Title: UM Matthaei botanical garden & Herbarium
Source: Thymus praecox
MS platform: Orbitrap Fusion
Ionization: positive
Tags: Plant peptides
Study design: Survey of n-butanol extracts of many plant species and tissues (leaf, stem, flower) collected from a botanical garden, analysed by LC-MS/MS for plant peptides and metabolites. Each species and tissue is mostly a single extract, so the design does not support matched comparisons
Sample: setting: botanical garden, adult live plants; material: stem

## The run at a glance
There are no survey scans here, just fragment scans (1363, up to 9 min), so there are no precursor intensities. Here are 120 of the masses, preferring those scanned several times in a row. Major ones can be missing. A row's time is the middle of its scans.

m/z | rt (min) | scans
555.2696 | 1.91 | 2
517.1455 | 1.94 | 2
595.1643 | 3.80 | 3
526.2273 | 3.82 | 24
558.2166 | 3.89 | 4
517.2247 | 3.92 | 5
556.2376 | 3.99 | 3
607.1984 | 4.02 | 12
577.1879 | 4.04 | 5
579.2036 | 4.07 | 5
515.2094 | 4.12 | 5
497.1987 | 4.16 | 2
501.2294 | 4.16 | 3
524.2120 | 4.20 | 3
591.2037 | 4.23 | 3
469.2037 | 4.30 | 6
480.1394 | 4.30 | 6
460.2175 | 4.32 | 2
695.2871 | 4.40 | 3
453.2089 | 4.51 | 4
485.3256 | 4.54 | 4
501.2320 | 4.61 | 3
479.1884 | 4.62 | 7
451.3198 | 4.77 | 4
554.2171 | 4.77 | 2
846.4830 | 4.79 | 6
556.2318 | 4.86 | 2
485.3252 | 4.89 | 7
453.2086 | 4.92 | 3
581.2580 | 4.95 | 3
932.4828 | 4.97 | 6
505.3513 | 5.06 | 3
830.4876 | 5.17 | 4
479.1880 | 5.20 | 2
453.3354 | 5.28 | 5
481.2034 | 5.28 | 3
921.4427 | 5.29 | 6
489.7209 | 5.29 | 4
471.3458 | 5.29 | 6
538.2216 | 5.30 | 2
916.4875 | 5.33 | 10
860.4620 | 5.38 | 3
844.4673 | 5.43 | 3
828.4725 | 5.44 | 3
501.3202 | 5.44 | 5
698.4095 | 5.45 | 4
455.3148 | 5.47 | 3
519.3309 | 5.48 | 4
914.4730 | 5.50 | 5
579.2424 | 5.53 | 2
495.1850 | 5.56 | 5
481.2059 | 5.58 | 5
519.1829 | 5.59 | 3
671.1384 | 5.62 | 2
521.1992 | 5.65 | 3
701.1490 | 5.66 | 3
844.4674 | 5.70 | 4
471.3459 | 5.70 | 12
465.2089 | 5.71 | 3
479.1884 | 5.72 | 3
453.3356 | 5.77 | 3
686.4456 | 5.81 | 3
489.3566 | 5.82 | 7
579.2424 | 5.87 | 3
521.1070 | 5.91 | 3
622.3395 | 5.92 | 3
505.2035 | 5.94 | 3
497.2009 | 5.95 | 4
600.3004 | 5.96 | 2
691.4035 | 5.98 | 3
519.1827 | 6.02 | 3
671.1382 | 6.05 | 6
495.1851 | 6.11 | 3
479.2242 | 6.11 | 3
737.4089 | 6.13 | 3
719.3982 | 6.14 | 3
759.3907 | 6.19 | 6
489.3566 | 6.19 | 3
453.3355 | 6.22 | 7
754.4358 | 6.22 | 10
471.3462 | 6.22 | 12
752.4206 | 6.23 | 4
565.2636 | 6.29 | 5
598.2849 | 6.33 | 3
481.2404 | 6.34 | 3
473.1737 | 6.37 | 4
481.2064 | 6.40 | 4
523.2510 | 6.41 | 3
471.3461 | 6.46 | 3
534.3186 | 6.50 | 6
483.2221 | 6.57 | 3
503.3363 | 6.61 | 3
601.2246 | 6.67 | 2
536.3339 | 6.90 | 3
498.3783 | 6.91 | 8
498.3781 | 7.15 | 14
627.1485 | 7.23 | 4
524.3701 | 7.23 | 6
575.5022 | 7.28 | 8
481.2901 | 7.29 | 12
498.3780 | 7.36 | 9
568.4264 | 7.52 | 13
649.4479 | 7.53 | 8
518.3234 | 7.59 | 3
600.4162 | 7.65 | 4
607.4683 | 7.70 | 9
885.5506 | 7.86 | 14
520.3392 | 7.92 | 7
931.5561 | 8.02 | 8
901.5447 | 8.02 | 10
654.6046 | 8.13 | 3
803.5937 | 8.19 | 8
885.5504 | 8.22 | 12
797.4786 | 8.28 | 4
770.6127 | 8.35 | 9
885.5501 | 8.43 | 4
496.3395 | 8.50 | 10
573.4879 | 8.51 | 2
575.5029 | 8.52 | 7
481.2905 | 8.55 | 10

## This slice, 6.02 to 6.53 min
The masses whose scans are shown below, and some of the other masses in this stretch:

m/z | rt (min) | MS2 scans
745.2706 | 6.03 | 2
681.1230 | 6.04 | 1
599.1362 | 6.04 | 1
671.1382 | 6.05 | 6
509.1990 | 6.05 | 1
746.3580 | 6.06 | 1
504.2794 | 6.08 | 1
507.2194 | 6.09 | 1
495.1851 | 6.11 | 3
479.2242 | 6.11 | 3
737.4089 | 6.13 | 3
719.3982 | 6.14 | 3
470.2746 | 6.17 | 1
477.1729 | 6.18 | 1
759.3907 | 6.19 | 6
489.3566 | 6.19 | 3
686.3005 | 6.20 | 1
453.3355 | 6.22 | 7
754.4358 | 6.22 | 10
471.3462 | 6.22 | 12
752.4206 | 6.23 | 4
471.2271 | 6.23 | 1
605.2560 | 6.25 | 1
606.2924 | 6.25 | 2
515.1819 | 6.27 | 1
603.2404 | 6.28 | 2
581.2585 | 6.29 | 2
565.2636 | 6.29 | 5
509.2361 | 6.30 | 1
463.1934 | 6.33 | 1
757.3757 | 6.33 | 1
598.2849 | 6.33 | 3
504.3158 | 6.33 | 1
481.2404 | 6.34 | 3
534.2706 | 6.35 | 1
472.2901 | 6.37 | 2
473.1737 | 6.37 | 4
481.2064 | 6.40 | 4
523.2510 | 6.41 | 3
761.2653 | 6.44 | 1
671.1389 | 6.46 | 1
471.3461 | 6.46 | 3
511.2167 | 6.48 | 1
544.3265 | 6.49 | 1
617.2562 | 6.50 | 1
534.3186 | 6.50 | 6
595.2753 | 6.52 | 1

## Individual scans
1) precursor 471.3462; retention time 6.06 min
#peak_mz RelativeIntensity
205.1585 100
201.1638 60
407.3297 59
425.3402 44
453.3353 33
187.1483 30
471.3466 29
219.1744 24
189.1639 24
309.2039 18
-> Ion formula C30H47O4+; adduct and structure open. Estimated probability 1.00. Likely class: Prenol lipids.
Assigned peaks:
- m/z 187.1483 C14H19+
- m/z 189.1639 C14H21+
- m/z 201.1638 C15H21+
- m/z 205.1585 C14H21O+
- m/z 219.1744 C15H23O+
- m/z 407.3297 C29H43O+ (loss of CH2O2 + H2O)
- m/z 425.3402 C29H45O2+ (loss of CH2O2)
- m/z 453.3353 C30H45O3+ (loss of H2O)
- m/z 471.3466 precursor

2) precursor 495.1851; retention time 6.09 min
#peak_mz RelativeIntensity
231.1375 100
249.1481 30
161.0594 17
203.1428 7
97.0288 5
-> Ion formula probably C24H31O11+. A better scan would help confirm this. Estimated probability 0.86.
Assigned peaks:
- m/z 97.0288 C5H5O2+
- m/z 161.0594 C10H9O2+
- m/z 203.1428 C14H19O+
- m/z 231.1375 C15H19O2+
- m/z 249.1481 C15H21O3+

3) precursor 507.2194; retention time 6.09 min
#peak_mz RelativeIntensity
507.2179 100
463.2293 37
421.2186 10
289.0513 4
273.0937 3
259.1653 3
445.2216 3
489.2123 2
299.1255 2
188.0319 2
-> Ion C24H36NaO10+, likely [M+Na]+ of C24H36O10; structure open. Estimated probability 0.80. Likely class: Prenol lipids.
Assigned peaks:
- m/z 259.1653 C15H24NaO2+
- m/z 273.0937 C10H18NaO7+
- m/z 289.0513 C9H14NaO9+
- m/z 299.1255 C16H20NaO4+
- m/z 421.2186 C21H34NaO7+ (loss of C3H2O3)
- m/z 463.2293 C23H36NaO8+ (loss of CO2)
- m/z 507.2179 precursor

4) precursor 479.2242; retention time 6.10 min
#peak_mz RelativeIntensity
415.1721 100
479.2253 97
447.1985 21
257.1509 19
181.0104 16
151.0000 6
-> Losses from the precursor: CH4O to 447.1985. Tentative formulas, best first: C23H36NaO9+, score 0.17.

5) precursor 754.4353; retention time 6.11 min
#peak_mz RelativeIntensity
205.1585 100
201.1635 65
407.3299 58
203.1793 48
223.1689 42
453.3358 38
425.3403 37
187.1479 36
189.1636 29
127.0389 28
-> Ion C39H64NO13+, likely [M+NH4]+ of C39H60O13; structure open. Estimated probability 0.99. Likely class: Prenol lipids.
Assigned peaks:
- m/z 127.0389 C6H7O3+
- m/z 187.1479 C14H19+
- m/z 189.1636 C14H21+
- m/z 201.1635 C15H21+
- m/z 203.1793 C15H23+
- m/z 205.1585 C14H21O+
- m/z 223.1689 C14H23O2+
- m/z 407.3299 C29H43O+
- m/z 425.3403 C29H45O2+
- m/z 453.3358 C30H45O3+

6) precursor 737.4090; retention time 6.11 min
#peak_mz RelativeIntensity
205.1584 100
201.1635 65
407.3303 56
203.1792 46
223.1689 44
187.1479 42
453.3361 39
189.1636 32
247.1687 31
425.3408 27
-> Ion C39H61O13+, likely [M+H]+ of C39H60O13; structure open. Estimated probability 0.97.
Assigned peaks:
- m/z 187.1479 C14H19+
- m/z 189.1636 C14H21+
- m/z 201.1635 C15H21+
- m/z 203.1792 C15H23+
- m/z 205.1584 C14H21O+
- m/z 223.1689 C14H23O2+
- m/z 247.1687 C16H23O2+
- m/z 407.3303 C29H43O+
- m/z 425.3408 C29H45O2+
- m/z 453.3361 C30H45O3+

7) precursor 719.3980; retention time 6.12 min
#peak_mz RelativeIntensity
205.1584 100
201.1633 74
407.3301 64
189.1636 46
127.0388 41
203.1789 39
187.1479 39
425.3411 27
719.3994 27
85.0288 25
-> Elutes with scan 6, and the two masses fit one molecule, C39H60O13, as [M+H]+ there and [M+H-H2O]+ here. So this ion is probably C39H59O12+.
Assigned peaks:
- m/z 85.0288 C4H5O2+
- m/z 127.0388 C6H7O3+
- m/z 187.1479 C14H19+
- m/z 189.1636 C14H21+
- m/z 201.1633 C15H21+
- m/z 203.1789 C15H23+
- m/z 205.1584 C14H21O+
- m/z 407.3301 C29H43O+
- m/z 425.3411 C29H45O2+
- m/z 719.3994 precursor

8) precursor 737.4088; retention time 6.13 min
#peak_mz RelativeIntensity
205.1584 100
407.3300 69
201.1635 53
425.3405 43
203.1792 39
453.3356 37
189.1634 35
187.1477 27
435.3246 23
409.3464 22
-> Ion C39H61O13+, likely [M+H]+ of C39H60O13; structure open. Estimated probability 0.97.
Assigned peaks:
- m/z 187.1477 C14H19+
- m/z 189.1634 C14H21+
- m/z 201.1635 C15H21+
- m/z 203.1792 C15H23+
- m/z 205.1584 C14H21O+
- m/z 407.3300 C29H43O+
- m/z 409.3464 C29H45O+
- m/z 425.3405 C29H45O2+
- m/z 435.3246 C30H43O2+
- m/z 453.3356 C30H45O3+

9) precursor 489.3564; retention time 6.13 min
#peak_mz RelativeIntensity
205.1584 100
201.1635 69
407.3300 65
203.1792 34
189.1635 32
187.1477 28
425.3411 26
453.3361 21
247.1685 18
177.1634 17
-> [M+H]+ of C30H48O5; probably euscaphic acid, CC1CCC2(C(=O)O)CCC3(C)C(=CCC4C5(C)CC(O)C(O)C(C)(C)C5CCC43C)C2C1(C)O or a near isomer. Estimated probability 0.89. Likely class: Prenol lipids.
Ranked candidates for C30H48O5 [M+H]+:
- 0.24 euscaphic acid, CC1CCC2(C(=O)O)CCC3(C)C(=CCC4C5(C)CC(O)C(O)C(C)(C)C5CCC43C)C2C1(C)O
- 0.07 arjunic acid, CC1(C)CCC2(C(=O)O)CCC3(C)C(=CCC4C5(C)CC(O)C(O)C(C)(C)C5CCC43C)C2C1O
- 0.04 CC(C(=O)O)C1(O)CCC2C3=CCC4C5(C)CC(O)C(O)C(C)(C)C5CCC4(C)C3(C)CCC21C
- 0.04 CC1(C)CCC2(C(=O)O)CCC3(C)C(=CCC4C5(C)CC(O)C(O)C(C)(C)C5CCC43C)C2(O)C1
- 0.61 something else
Assigned peaks:
- m/z 177.1634 C13H21+
- m/z 187.1477 C14H19+
- m/z 189.1635 C14H21+
- m/z 201.1635 C15H21+
- m/z 203.1792 C15H23+
- m/z 205.1584 C14H21O+
- m/z 247.1685 C16H23O2+
- m/z 407.3300 C29H43O+
- m/z 425.3411 C29H45O2+ (loss of CH2O2 + H2O)
- m/z 453.3361 C30H45O3+ (loss of 2 H2O)

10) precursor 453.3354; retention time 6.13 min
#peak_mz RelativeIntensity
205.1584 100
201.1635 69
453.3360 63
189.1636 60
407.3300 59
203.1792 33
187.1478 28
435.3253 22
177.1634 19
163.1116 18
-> Appears at about the same time as scan 9, and the two masses fit one molecule, C30H48O5, as [M+H]+ there and [M+H-2H2O]+ here. The ion is then C30H45O3+.
Assigned peaks:
- m/z 163.1116 C11H15O+
- m/z 177.1634 C13H21+
- m/z 187.1478 C14H19+
- m/z 189.1636 C14H21+
- m/z 201.1635 C15H21+
- m/z 203.1792 C15H23+
- m/z 205.1584 C14H21O+
- m/z 407.3300 C29H43O+ (loss of CH2O2)
- m/z 435.3253 C30H43O2+ (loss of H2O)
- m/z 453.3360 precursor

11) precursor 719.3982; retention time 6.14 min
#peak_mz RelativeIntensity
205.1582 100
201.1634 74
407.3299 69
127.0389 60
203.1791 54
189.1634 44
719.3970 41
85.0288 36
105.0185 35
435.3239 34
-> Comes out with scan 6, and together they fit one molecule, C39H60O13, as [M+H]+ there and [M+H-H2O]+ here. That would make the ion C39H59O12+.
Assigned peaks:
- m/z 85.0288 C4H5O2+
- m/z 105.0185 C3H5O4+
- m/z 127.0389 C6H7O3+
- m/z 189.1634 C14H21+
- m/z 201.1634 C15H21+
- m/z 203.1791 C15H23+
- m/z 205.1582 C14H21O+
- m/z 407.3299 C29H43O+
- m/z 435.3239 C30H43O2+
- m/z 719.3970 precursor

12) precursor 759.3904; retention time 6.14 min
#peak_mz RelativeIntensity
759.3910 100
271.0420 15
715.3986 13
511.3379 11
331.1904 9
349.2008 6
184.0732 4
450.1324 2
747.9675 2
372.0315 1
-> Elutes with scan 5, and together they fit one molecule, C39H60O13, as [M+NH4]+ there and [M+Na]+ here. Going by this scan only: Ion formula probably C41H59O13+. A better scan would help confirm this.

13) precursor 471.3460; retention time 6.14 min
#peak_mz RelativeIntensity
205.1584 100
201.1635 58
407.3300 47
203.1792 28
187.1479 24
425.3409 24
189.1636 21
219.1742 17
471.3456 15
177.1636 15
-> Elutes with scan 9, and the two masses fit one molecule, C30H48O5, as [M+H]+ there and [M+H-H2O]+ here. That would make the ion C30H47O4+.
Assigned peaks:
- m/z 177.1636 C13H21+
- m/z 187.1479 C14H19+
- m/z 189.1636 C14H21+
- m/z 201.1635 C15H21+
- m/z 203.1792 C15H23+
- m/z 205.1584 C14H21O+
- m/z 219.1742 C15H23O+
- m/z 407.3300 C29H43O+ (loss of CH2O2 + H2O)
- m/z 425.3409 C29H45O2+ (loss of CH2O2)
- m/z 471.3456 precursor

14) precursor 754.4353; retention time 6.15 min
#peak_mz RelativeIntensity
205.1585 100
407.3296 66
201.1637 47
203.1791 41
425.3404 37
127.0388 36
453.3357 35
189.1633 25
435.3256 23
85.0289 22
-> Ion C39H64NO13+, likely [M+NH4]+ of C39H60O13; structure open. Estimated probability 0.99. Likely class: Prenol lipids.
Assigned peaks:
- m/z 85.0289 C4H5O2+
- m/z 127.0388 C6H7O3+
- m/z 189.1633 C14H21+
- m/z 201.1637 C15H21+
- m/z 203.1791 C15H23+
- m/z 205.1585 C14H21O+
- m/z 407.3296 C29H43O+
- m/z 425.3404 C29H45O2+
- m/z 435.3256 C30H43O2+
- m/z 453.3357 C30H45O3+

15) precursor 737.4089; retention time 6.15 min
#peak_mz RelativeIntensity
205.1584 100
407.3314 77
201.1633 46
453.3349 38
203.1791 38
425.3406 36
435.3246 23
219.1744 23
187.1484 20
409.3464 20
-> Ion C39H61O13+, likely [M+H]+ of C39H60O13; structure open. Estimated probability 0.96.
Assigned peaks:
- m/z 187.1484 C14H19+
- m/z 201.1633 C15H21+
- m/z 203.1791 C15H23+
- m/z 205.1584 C14H21O+
- m/z 219.1744 C15H23O+
- m/z 407.3314 C29H43O+
- m/z 409.3464 C29H45O+
- m/z 425.3406 C29H45O2+
- m/z 435.3246 C30H43O2+
- m/z 453.3349 C30H45O3+

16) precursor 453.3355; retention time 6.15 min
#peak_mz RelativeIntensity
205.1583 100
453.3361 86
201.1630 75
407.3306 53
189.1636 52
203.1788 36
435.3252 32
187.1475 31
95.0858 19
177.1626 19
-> Appears at about the same time as scan 9, and the two masses fit one molecule, C30H48O5, as [M+H]+ there and [M+H-2H2O]+ here. That would make the ion C30H45O3+.
Assigned peaks:
- m/z 95.0858 C7H11+
- m/z 177.1626 C13H21+
- m/z 187.1475 C14H19+
- m/z 189.1636 C14H21+
- m/z 201.1630 C15H21+
- m/z 203.1788 C15H23+
- m/z 205.1583 C14H21O+
- m/z 407.3306 C29H43O+ (loss of CH2O2)
- m/z 435.3252 C30H43O2+ (loss of H2O)
- m/z 453.3361 precursor

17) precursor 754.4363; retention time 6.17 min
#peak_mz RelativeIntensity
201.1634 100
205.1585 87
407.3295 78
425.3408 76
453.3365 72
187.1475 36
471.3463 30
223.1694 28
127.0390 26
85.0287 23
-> Ion C39H64NO13+, likely [M+NH4]+ of C39H60O13; structure open. Estimated probability 0.98. Likely class: Prenol lipids.
Assigned peaks:
- m/z 85.0287 C4H5O2+
- m/z 127.0390 C6H7O3+
- m/z 187.1475 C14H19+
- m/z 201.1634 C15H21+
- m/z 205.1585 C14H21O+
- m/z 223.1694 C14H23O2+
- m/z 407.3295 C29H43O+
- m/z 425.3408 C29H45O2+
- m/z 453.3365 C30H45O3+
- m/z 471.3463 C30H47O4+

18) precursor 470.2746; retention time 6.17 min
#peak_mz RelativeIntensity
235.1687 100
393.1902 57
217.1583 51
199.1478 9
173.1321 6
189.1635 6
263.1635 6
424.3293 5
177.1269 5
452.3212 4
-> Ion C24H40NO8+, likely [M+NH4]+ of C24H36O8; structure open. Estimated probability 0.70. Likely class: Prenol lipids.
Assigned peaks:
- m/z 173.1321 C13H17+
- m/z 177.1269 C12H17O+
- m/z 189.1635 C14H21+
- m/z 199.1478 C15H19+
- m/z 217.1583 C15H21O+
- m/z 235.1687 C15H23O2+
- m/z 263.1635 C16H23O3+
- m/z 393.1902 C21H29O7+

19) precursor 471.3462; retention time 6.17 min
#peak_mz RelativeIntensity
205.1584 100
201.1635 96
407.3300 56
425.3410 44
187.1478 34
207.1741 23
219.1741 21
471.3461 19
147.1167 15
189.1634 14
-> Appears at about the same time as scan 9, and together they fit one molecule, C30H48O5, as [M+H]+ there and [M+H-H2O]+ here. So this ion is probably C30H47O4+.
Assigned peaks:
- m/z 147.1167 C11H15+
- m/z 187.1478 C14H19+
- m/z 189.1634 C14H21+
- m/z 201.1635 C15H21+
- m/z 205.1584 C14H21O+
- m/z 207.1741 C14H23O+
- m/z 219.1741 C15H23O+
- m/z 407.3300 C29H43O+ (loss of CH2O2 + H2O)
- m/z 425.3410 C29H45O2+ (loss of CH2O2)
- m/z 471.3461 precursor

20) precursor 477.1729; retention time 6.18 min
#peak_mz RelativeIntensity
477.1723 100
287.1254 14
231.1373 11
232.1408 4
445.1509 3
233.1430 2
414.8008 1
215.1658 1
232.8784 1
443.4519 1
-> Ion formula probably C22H30NaO10+. Estimated probability 0.74.
Assigned peaks:
- m/z 231.1373 C15H19O2+
- m/z 287.1254 C15H20NaO4+
- m/z 477.1723 precursor

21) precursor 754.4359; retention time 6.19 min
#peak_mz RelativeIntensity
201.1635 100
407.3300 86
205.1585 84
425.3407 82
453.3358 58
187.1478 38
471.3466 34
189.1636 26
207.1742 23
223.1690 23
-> Ion C39H64NO13+, likely [M+NH4]+ of C39H60O13; structure open. Estimated probability 0.99. Likely class: Prenol lipids.
Assigned peaks:
- m/z 187.1478 C14H19+
- m/z 189.1636 C14H21+
- m/z 201.1635 C15H21+
- m/z 205.1585 C14H21O+
- m/z 207.1742 C14H23O+
- m/z 223.1690 C14H23O2+
- m/z 407.3300 C29H43O+
- m/z 425.3407 C29H45O2+
- m/z 453.3358 C30H45O3+
- m/z 471.3466 C30H47O4+

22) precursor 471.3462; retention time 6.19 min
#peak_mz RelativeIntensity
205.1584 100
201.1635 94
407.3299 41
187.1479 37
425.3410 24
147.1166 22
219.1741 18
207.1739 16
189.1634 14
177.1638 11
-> Comes out with scan 9, and together they fit one molecule, C30H48O5, as [M+H]+ there and [M+H-H2O]+ here. So this ion is probably C30H47O4+.
Assigned peaks:
- m/z 147.1166 C11H15+
- m/z 177.1638 C13H21+
- m/z 187.1479 C14H19+
- m/z 189.1634 C14H21+
- m/z 201.1635 C15H21+
- m/z 205.1584 C14H21O+
- m/z 207.1739 C14H23O+
- m/z 219.1741 C15H23O+
- m/z 407.3299 C29H43O+ (loss of CH2O2 + H2O)
- m/z 425.3410 C29H45O2+ (loss of CH2O2)

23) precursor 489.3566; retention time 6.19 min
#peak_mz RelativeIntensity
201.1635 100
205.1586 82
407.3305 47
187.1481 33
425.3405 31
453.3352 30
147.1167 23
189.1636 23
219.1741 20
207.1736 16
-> Ion formula C30H49O5+; adduct and structure open. Estimated probability 1.00. Likely class: Prenol lipids.
Assigned peaks:
- m/z 147.1167 C11H15+
- m/z 187.1481 C14H19+
- m/z 189.1636 C14H21+
- m/z 201.1635 C15H21+
- m/z 205.1586 C14H21O+
- m/z 207.1736 C14H23O+
- m/z 219.1741 C15H23O+
- m/z 407.3305 C29H43O+
- m/z 425.3405 C29H45O2+ (loss of CH2O2 + H2O)
- m/z 453.3352 C30H45O3+ (loss of 2 H2O)

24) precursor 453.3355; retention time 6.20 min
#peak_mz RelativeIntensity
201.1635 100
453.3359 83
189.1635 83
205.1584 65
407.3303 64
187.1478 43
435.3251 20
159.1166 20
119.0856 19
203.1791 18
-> Appears at about the same time as scan 9, and the two masses fit one molecule, C30H48O5, as [M+H]+ there and [M+H-2H2O]+ here. That would make the ion C30H45O3+.
Assigned peaks:
- m/z 119.0856 C9H11+
- m/z 159.1166 C12H15+
- m/z 187.1478 C14H19+
- m/z 189.1635 C14H21+
- m/z 201.1635 C15H21+
- m/z 203.1791 C15H23+
- m/z 205.1584 C14H21O+
- m/z 407.3303 C29H43O+ (loss of CH2O2)
- m/z 435.3251 C30H43O2+ (loss of H2O)
- m/z 453.3359 precursor

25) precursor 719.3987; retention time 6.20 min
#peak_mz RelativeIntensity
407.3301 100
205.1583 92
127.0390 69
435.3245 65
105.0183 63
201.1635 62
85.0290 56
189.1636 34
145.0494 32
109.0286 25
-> Comes out with scan 6, and together they fit one molecule, C39H60O13, as [M+H]+ there and [M+H-H2O]+ here. So this ion is probably C39H59O12+.
Assigned peaks:
- m/z 85.0290 C4H5O2+
- m/z 105.0183 C3H5O4+
- m/z 109.0286 C6H5O2+
- m/z 127.0390 C6H7O3+
- m/z 145.0494 C6H9O4+
- m/z 189.1636 C14H21+
- m/z 201.1635 C15H21+
- m/z 205.1583 C14H21O+
- m/z 407.3301 C29H43O+
- m/z 435.3245 C30H43O2+

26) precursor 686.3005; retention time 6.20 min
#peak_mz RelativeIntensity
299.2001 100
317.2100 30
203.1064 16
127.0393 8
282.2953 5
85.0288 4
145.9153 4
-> Ion formula probably C32H48NO15+. A better scan would help confirm this. Estimated probability 0.73.
Ranked candidates for C32H44O15 [M+NH4]+:
- 0.06 COc1cc(C2Oc3c(OC)cc(CCCO)cc3C2COC2OC(COC3OC(C)C(O)C(O)C3O)C(O)C(O)C2O)ccc1O
- 0.06 COc1cc(C2Oc3c(OC)cc(CCCOC4OC(CO)C(O)C(O)C4O)cc3C2COC2OC(C)C(O)C(O)C2O)ccc1O
- 0.88 something else
Assigned peaks:
- m/z 85.0288 C4H5O2+
- m/z 127.0393 C6H7O3+
- m/z 203.1064 C13H15O2+
- m/z 299.2001 C20H27O2+
- m/z 317.2100 C20H29O3+

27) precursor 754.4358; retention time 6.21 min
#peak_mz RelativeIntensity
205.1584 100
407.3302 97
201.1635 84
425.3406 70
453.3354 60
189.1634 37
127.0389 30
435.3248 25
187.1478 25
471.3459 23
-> Ion C39H64NO13+, likely [M+NH4]+ of C39H60O13; structure open. Estimated probability 1.00. Likely class: Prenol lipids.
Assigned peaks:
- m/z 127.0389 C6H7O3+
- m/z 187.1478 C14H19+
- m/z 189.1634 C14H21+
- m/z 201.1635 C15H21+
- m/z 205.1584 C14H21O+
- m/z 407.3302 C29H43O+
- m/z 425.3406 C29H45O2+
- m/z 435.3248 C30H43O2+
- m/z 453.3354 C30H45O3+
- m/z 471.3459 C30H47O4+

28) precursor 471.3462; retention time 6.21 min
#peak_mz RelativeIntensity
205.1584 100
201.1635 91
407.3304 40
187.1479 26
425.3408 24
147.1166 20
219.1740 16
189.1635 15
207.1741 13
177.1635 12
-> Appears at about the same time as scan 9, and together they fit one molecule, C30H48O5, as [M+H]+ there and [M+H-H2O]+ here. The ion is then C30H47O4+.
Assigned peaks:
- m/z 147.1166 C11H15+
- m/z 177.1635 C13H21+
- m/z 187.1479 C14H19+
- m/z 189.1635 C14H21+
- m/z 201.1635 C15H21+
- m/z 205.1584 C14H21O+
- m/z 207.1741 C14H23O+
- m/z 219.1740 C15H23O+
- m/z 407.3304 C29H43O+ (loss of CH2O2 + H2O)
- m/z 425.3408 C29H45O2+ (loss of CH2O2)

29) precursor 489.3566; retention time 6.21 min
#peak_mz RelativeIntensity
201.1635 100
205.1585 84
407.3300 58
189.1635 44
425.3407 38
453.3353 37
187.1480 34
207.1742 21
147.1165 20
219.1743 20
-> Formula C30H48O5, ion [M+H]+. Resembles euscaphic acid (CC1CCC2(C(=O)O)CCC3(C)C(=CCC4C5(C)CC(O)C(O)C(C)(C)C5CCC43C)C2C1(C)O) but not peak for peak; possibly an isomer. Could also be uncaric acid (CC1CCC2(C(=O)O)CCC3(C)C(=CCC4C5(C)CCC(O)C(C)(C)C5C(O)CC43C)C2C1(C)O). Compound class: Lipids and lipid-like molecules / Prenol lipids.
Assigned peaks:
- m/z 147.1165 C11H15+
- m/z 187.1480 C14H19+
- m/z 189.1635 C14H21+
- m/z 201.1635 C15H21+
- m/z 205.1585 C14H21O+
- m/z 207.1742 C14H23O+
- m/z 219.1743 C15H23O+
- m/z 407.3300 C29H43O+
- m/z 425.3407 C29H45O2+ (loss of CH2O2 + H2O)

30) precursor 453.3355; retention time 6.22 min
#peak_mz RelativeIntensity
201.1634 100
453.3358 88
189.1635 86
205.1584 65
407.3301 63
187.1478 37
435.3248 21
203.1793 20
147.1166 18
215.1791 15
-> Comes out with scan 9, and together they fit one molecule, C30H48O5, as [M+H]+ there and [M+H-2H2O]+ here. That would make the ion C30H45O3+.
Assigned peaks:
- m/z 147.1166 C11H15+
- m/z 187.1478 C14H19+
- m/z 189.1635 C14H21+
- m/z 201.1634 C15H21+
- m/z 203.1793 C15H23+
- m/z 205.1584 C14H21O+
- m/z 215.1791 C16H23+
- m/z 407.3301 C29H43O+ (loss of CH2O2)
- m/z 435.3248 C30H43O2+ (loss of H2O)
- m/z 453.3358 precursor

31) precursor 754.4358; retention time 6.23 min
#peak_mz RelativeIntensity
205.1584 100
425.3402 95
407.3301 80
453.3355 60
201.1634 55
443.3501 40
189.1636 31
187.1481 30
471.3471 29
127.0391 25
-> Ion C39H64NO13+, likely [M+NH4]+ of C39H60O13; structure open. Estimated probability 0.99. Likely class: Prenol lipids.
Assigned peaks:
- m/z 127.0391 C6H7O3+
- m/z 187.1481 C14H19+
- m/z 189.1636 C14H21+
- m/z 201.1634 C15H21+
- m/z 205.1584 C14H21O+
- m/z 407.3301 C29H43O+
- m/z 425.3402 C29H45O2+
- m/z 443.3501 C29H47O3+
- m/z 453.3355 C30H45O3+
- m/z 471.3471 C30H47O4+

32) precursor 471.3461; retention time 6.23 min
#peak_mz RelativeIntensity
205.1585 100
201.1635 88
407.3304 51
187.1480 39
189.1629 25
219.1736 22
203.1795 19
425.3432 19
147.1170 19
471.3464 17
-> Appears at about the same time as scan 9, and together they fit one molecule, C30H48O5, as [M+H]+ there and [M+H-H2O]+ here. So this ion is probably C30H47O4+.
Assigned peaks:
- m/z 147.1170 C11H15+
- m/z 187.1480 C14H19+
- m/z 189.1629 C14H21+
- m/z 201.1635 C15H21+
- m/z 203.1795 C15H23+
- m/z 205.1585 C14H21O+
- m/z 219.1736 C15H23O+
- m/z 407.3304 C29H43O+ (loss of CH2O2 + H2O)
- m/z 471.3464 precursor

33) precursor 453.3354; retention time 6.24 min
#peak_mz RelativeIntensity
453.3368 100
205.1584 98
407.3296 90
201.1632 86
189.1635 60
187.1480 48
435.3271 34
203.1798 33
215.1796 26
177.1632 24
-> Comes out with scan 9, and together they fit one molecule, C30H48O5, as [M+H]+ there and [M+H-2H2O]+ here. That would make the ion C30H45O3+.
Assigned peaks:
- m/z 177.1632 C13H21+
- m/z 187.1480 C14H19+
- m/z 189.1635 C14H21+
- m/z 201.1632 C15H21+
- m/z 203.1798 C15H23+
- m/z 205.1584 C14H21O+
- m/z 215.1796 C16H23+
- m/z 407.3296 C29H43O+ (loss of CH2O2)
- m/z 435.3271 C30H43O2+ (loss of H2O)
- m/z 453.3368 precursor

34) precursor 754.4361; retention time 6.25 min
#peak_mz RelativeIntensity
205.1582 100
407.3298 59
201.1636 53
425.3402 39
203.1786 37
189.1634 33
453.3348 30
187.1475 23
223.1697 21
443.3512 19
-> Ion C39H64NO13+, likely [M+NH4]+ of C39H60O13; structure open. Estimated probability 0.98. Likely class: Prenol lipids.
Assigned peaks:
- m/z 187.1475 C14H19+
- m/z 189.1634 C14H21+
- m/z 201.1636 C15H21+
- m/z 203.1786 C15H23+
- m/z 205.1582 C14H21O+
- m/z 223.1697 C14H23O2+
- m/z 407.3298 C29H43O+
- m/z 425.3402 C29H45O2+
- m/z 443.3512 C29H47O3+
- m/z 453.3348 C30H45O3+

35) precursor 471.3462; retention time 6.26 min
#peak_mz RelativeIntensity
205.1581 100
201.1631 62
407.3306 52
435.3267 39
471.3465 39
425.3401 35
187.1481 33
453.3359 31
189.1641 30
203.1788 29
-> Comes out with scan 9, and together they fit one molecule, C30H48O5, as [M+H]+ there and [M+H-H2O]+ here. The ion is then C30H47O4+.
Assigned peaks:
- m/z 187.1481 C14H19+
- m/z 189.1641 C14H21+
- m/z 201.1631 C15H21+
- m/z 203.1788 C15H23+
- m/z 205.1581 C14H21O+
- m/z 407.3306 C29H43O+ (loss of CH2O2 + H2O)
- m/z 425.3401 C29H45O2+ (loss of CH2O2)
- m/z 435.3267 C30H43O2+ (loss of 2 H2O)
- m/z 453.3359 C30H45O3+ (loss of H2O)
- m/z 471.3465 precursor

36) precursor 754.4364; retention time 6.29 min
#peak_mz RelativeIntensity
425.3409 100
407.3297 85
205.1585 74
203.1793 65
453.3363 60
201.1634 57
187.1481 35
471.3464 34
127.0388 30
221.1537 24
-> Ion C39H64NO13+, likely [M+NH4]+ of C39H60O13; structure open. Estimated probability 0.98. Likely class: Prenol lipids.
Assigned peaks:
- m/z 127.0388 C6H7O3+
- m/z 187.1481 C14H19+
- m/z 201.1634 C15H21+
- m/z 203.1793 C15H23+
- m/z 205.1585 C14H21O+
- m/z 221.1537 C14H21O2+
- m/z 407.3297 C29H43O+
- m/z 425.3409 C29H45O2+
- m/z 453.3363 C30H45O3+
- m/z 471.3464 C30H47O4+

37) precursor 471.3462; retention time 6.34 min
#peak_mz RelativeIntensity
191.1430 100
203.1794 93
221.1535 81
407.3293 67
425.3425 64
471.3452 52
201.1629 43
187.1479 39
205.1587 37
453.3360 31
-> This mass peaks at the same time as that of scan 9, and the two masses fit one molecule, C30H48O5, as [M+H]+ there and [M+H-H2O]+ here. The ion is then C30H47O4+.
Assigned peaks:
- m/z 187.1479 C14H19+
- m/z 191.1430 C13H19O+
- m/z 201.1629 C15H21+
- m/z 203.1794 C15H23+
- m/z 205.1587 C14H21O+
- m/z 221.1535 C14H21O2+
- m/z 407.3293 C29H43O+ (loss of CH2O2 + H2O)
- m/z 425.3425 C29H45O2+ (loss of CH2O2)
- m/z 453.3360 C30H45O3+ (loss of H2O)
- m/z 471.3452 precursor

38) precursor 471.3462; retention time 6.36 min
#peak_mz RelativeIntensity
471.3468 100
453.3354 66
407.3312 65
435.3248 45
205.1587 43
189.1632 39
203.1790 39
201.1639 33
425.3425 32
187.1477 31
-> This mass peaks at the same time as that of scan 9, and the two masses fit one molecule, C30H48O5, as [M+H]+ there and [M+H-H2O]+ here. So this ion is probably C30H47O4+.
Assigned peaks:
- m/z 187.1477 C14H19+
- m/z 189.1632 C14H21+
- m/z 201.1639 C15H21+
- m/z 203.1790 C15H23+
- m/z 205.1587 C14H21O+
- m/z 407.3312 C29H43O+ (loss of CH2O2 + H2O)
- m/z 425.3425 C29H45O2+ (loss of CH2O2)
- m/z 435.3248 C30H43O2+ (loss of 2 H2O)
- m/z 453.3354 C30H45O3+ (loss of H2O)
- m/z 471.3468 precursor

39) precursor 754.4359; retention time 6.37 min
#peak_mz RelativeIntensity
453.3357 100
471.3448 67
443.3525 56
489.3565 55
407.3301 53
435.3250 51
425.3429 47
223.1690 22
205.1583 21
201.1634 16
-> Ion C39H64NO13+, likely [M+NH4]+ of C39H60O13; structure open. Estimated probability 0.98.
Ranked candidates for C39H60O13 [M+NH4]+:
- 0.13 CC1(C)CCC2(C(=O)OC3OC(COC(=O)CC(=O)O)C(O)C(O)C3O)CCC3(C)C(=CCC4C5(C)CC(O)C(O)C(C)(CO)C5CCC43C)C2C1 (in silico)
- 0.03 CC1CCC2(C(=O)OC3OC(COC(=O)CC(=O)O)C(O)C(O)C3O)CCC3(C)C(=CCC4C5(C)CC(O)C(O)C(C)(C)C5CCC43C)C2C1(C)O (in silico)
- 0.84 something else
Assigned peaks:
- m/z 201.1634 C15H21+
- m/z 205.1583 C14H21O+
- m/z 223.1690 C14H23O2+
- m/z 407.3301 C29H43O+
- m/z 425.3429 C29H45O2+
- m/z 435.3250 C30H43O2+
- m/z 443.3525 C29H47O3+
- m/z 453.3357 C30H45O3+
- m/z 471.3448 C30H47O4+
- m/z 489.3565 C30H49O5+

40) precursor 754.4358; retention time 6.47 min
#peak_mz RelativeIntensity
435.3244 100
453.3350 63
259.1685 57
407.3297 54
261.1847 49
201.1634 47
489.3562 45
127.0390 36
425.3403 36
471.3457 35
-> Ion C39H64NO13+, likely [M+NH4]+ of C39H60O13; structure open. Estimated probability 0.97.
Assigned peaks:
- m/z 127.0390 C6H7O3+
- m/z 201.1634 C15H21+
- m/z 259.1685 C17H23O2+
- m/z 261.1847 C17H25O2+
- m/z 407.3297 C29H43O+
- m/z 425.3403 C29H45O2+
- m/z 435.3244 C30H43O2+
- m/z 453.3350 C30H45O3+
- m/z 471.3457 C30H47O4+
- m/z 489.3562 C30H49O5+

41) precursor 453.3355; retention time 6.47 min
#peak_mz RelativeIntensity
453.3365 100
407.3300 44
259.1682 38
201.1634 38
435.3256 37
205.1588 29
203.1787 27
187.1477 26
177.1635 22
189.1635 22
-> This mass peaks at the same time as that of scan 9, and the two masses fit one molecule, C30H48O5, as [M+H]+ there and [M+H-2H2O]+ here. That would make the ion C30H45O3+.
Assigned peaks:
- m/z 177.1635 C13H21+
- m/z 187.1477 C14H19+
- m/z 189.1635 C14H21+
- m/z 201.1634 C15H21+
- m/z 203.1787 C15H23+
- m/z 205.1588 C14H21O+
- m/z 259.1682 C17H23O2+
- m/z 407.3300 C29H43O+ (loss of CH2O2)
- m/z 435.3256 C30H43O2+ (loss of H2O)
- m/z 453.3365 precursor

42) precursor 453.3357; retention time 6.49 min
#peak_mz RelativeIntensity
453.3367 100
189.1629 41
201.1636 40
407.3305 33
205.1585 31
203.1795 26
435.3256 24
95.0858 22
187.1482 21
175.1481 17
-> This mass peaks at the same time as that of scan 9, and the two masses fit one molecule, C30H48O5, as [M+H]+ there and [M+H-2H2O]+ here. So this ion is probably C30H45O3+.
Assigned peaks:
- m/z 95.0858 C7H11+
- m/z 175.1481 C13H19+
- m/z 187.1482 C14H19+
- m/z 189.1629 C14H21+
- m/z 201.1636 C15H21+
- m/z 203.1795 C15H23+
- m/z 205.1585 C14H21O+
- m/z 407.3305 C29H43O+ (loss of CH2O2)
- m/z 435.3256 C30H43O2+ (loss of H2O)
- m/z 453.3367 precursor

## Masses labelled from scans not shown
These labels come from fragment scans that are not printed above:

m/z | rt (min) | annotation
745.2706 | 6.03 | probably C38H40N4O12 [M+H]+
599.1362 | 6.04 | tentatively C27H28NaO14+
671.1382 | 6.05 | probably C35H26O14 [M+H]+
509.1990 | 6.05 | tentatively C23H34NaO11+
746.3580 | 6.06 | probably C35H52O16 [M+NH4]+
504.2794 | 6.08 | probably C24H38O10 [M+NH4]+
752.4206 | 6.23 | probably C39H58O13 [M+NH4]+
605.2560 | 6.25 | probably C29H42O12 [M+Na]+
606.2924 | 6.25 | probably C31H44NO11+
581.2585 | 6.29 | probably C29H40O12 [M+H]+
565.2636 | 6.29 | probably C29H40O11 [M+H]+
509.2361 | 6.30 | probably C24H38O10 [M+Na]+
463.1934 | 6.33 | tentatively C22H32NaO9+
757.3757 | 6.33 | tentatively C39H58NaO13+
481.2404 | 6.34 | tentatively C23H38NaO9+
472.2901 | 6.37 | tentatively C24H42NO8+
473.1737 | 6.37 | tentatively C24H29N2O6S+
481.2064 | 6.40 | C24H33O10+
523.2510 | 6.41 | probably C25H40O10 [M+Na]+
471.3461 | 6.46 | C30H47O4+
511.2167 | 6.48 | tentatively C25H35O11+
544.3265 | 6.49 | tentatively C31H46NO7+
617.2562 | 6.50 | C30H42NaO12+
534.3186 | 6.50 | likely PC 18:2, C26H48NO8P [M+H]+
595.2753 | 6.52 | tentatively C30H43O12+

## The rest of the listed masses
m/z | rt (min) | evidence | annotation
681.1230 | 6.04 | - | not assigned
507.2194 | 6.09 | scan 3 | probably C24H36O10 [M+Na]+
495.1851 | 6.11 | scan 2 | tentatively C24H31O11+
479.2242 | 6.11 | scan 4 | not assigned
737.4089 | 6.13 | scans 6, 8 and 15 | probably C39H60O13 [M+H]+
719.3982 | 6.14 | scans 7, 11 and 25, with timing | probably [M+H-H2O]+ of the molecule that gives 737.4089 (C39H60O13)
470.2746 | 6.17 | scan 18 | probably C24H36O8 [M+NH4]+
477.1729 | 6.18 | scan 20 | tentatively C22H30NaO10+
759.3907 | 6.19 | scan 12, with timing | tentatively C41H59O13+, though it may just be [M+Na]+ of the molecule that gives 737.4089 (C39H60O13)
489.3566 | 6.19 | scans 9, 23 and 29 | likely euscaphic acid or an isomer, C30H48O5 [M+H]+
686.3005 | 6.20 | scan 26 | tentatively C32H48NO15+
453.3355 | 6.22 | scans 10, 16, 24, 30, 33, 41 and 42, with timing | probably [M+H-2H2O]+ of the molecule that gives 489.3566 (likely euscaphic acid or an isomer)
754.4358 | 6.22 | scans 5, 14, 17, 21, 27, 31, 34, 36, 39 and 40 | probably C39H60O13 [M+NH4]+
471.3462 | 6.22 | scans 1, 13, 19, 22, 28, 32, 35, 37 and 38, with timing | probably [M+H-H2O]+ of the molecule that gives 489.3566 (likely euscaphic acid or an isomer)
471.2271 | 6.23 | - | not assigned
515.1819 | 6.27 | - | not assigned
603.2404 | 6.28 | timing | probably [M+Na]+ of the molecule that gives 581.2585 (C29H40O12)
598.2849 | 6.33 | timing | probably [M+NH4]+ of the molecule that gives 581.2585 (C29H40O12)
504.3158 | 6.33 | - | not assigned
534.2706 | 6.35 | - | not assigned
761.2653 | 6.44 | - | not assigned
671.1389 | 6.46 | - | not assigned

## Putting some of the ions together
- At 6.13 min, 2 masses probably come from one molecule, C39H60O13: 737.4089 [M+H]+ and 719.3982 [M+H-H2O]+.
- At 6.19 min, 3 masses probably come from one molecule, likely euscaphic acid or an isomer (C30H48O5): 489.3566 [M+H]+, 471.3462 [M+H-H2O]+ and 453.3355 [M+H-2H2O]+.
- At 6.29 min, 3 masses probably come from one molecule, C29H40O12: 581.2585 [M+H]+, 603.2404 [M+Na]+ and 598.2849 [M+NH4]+.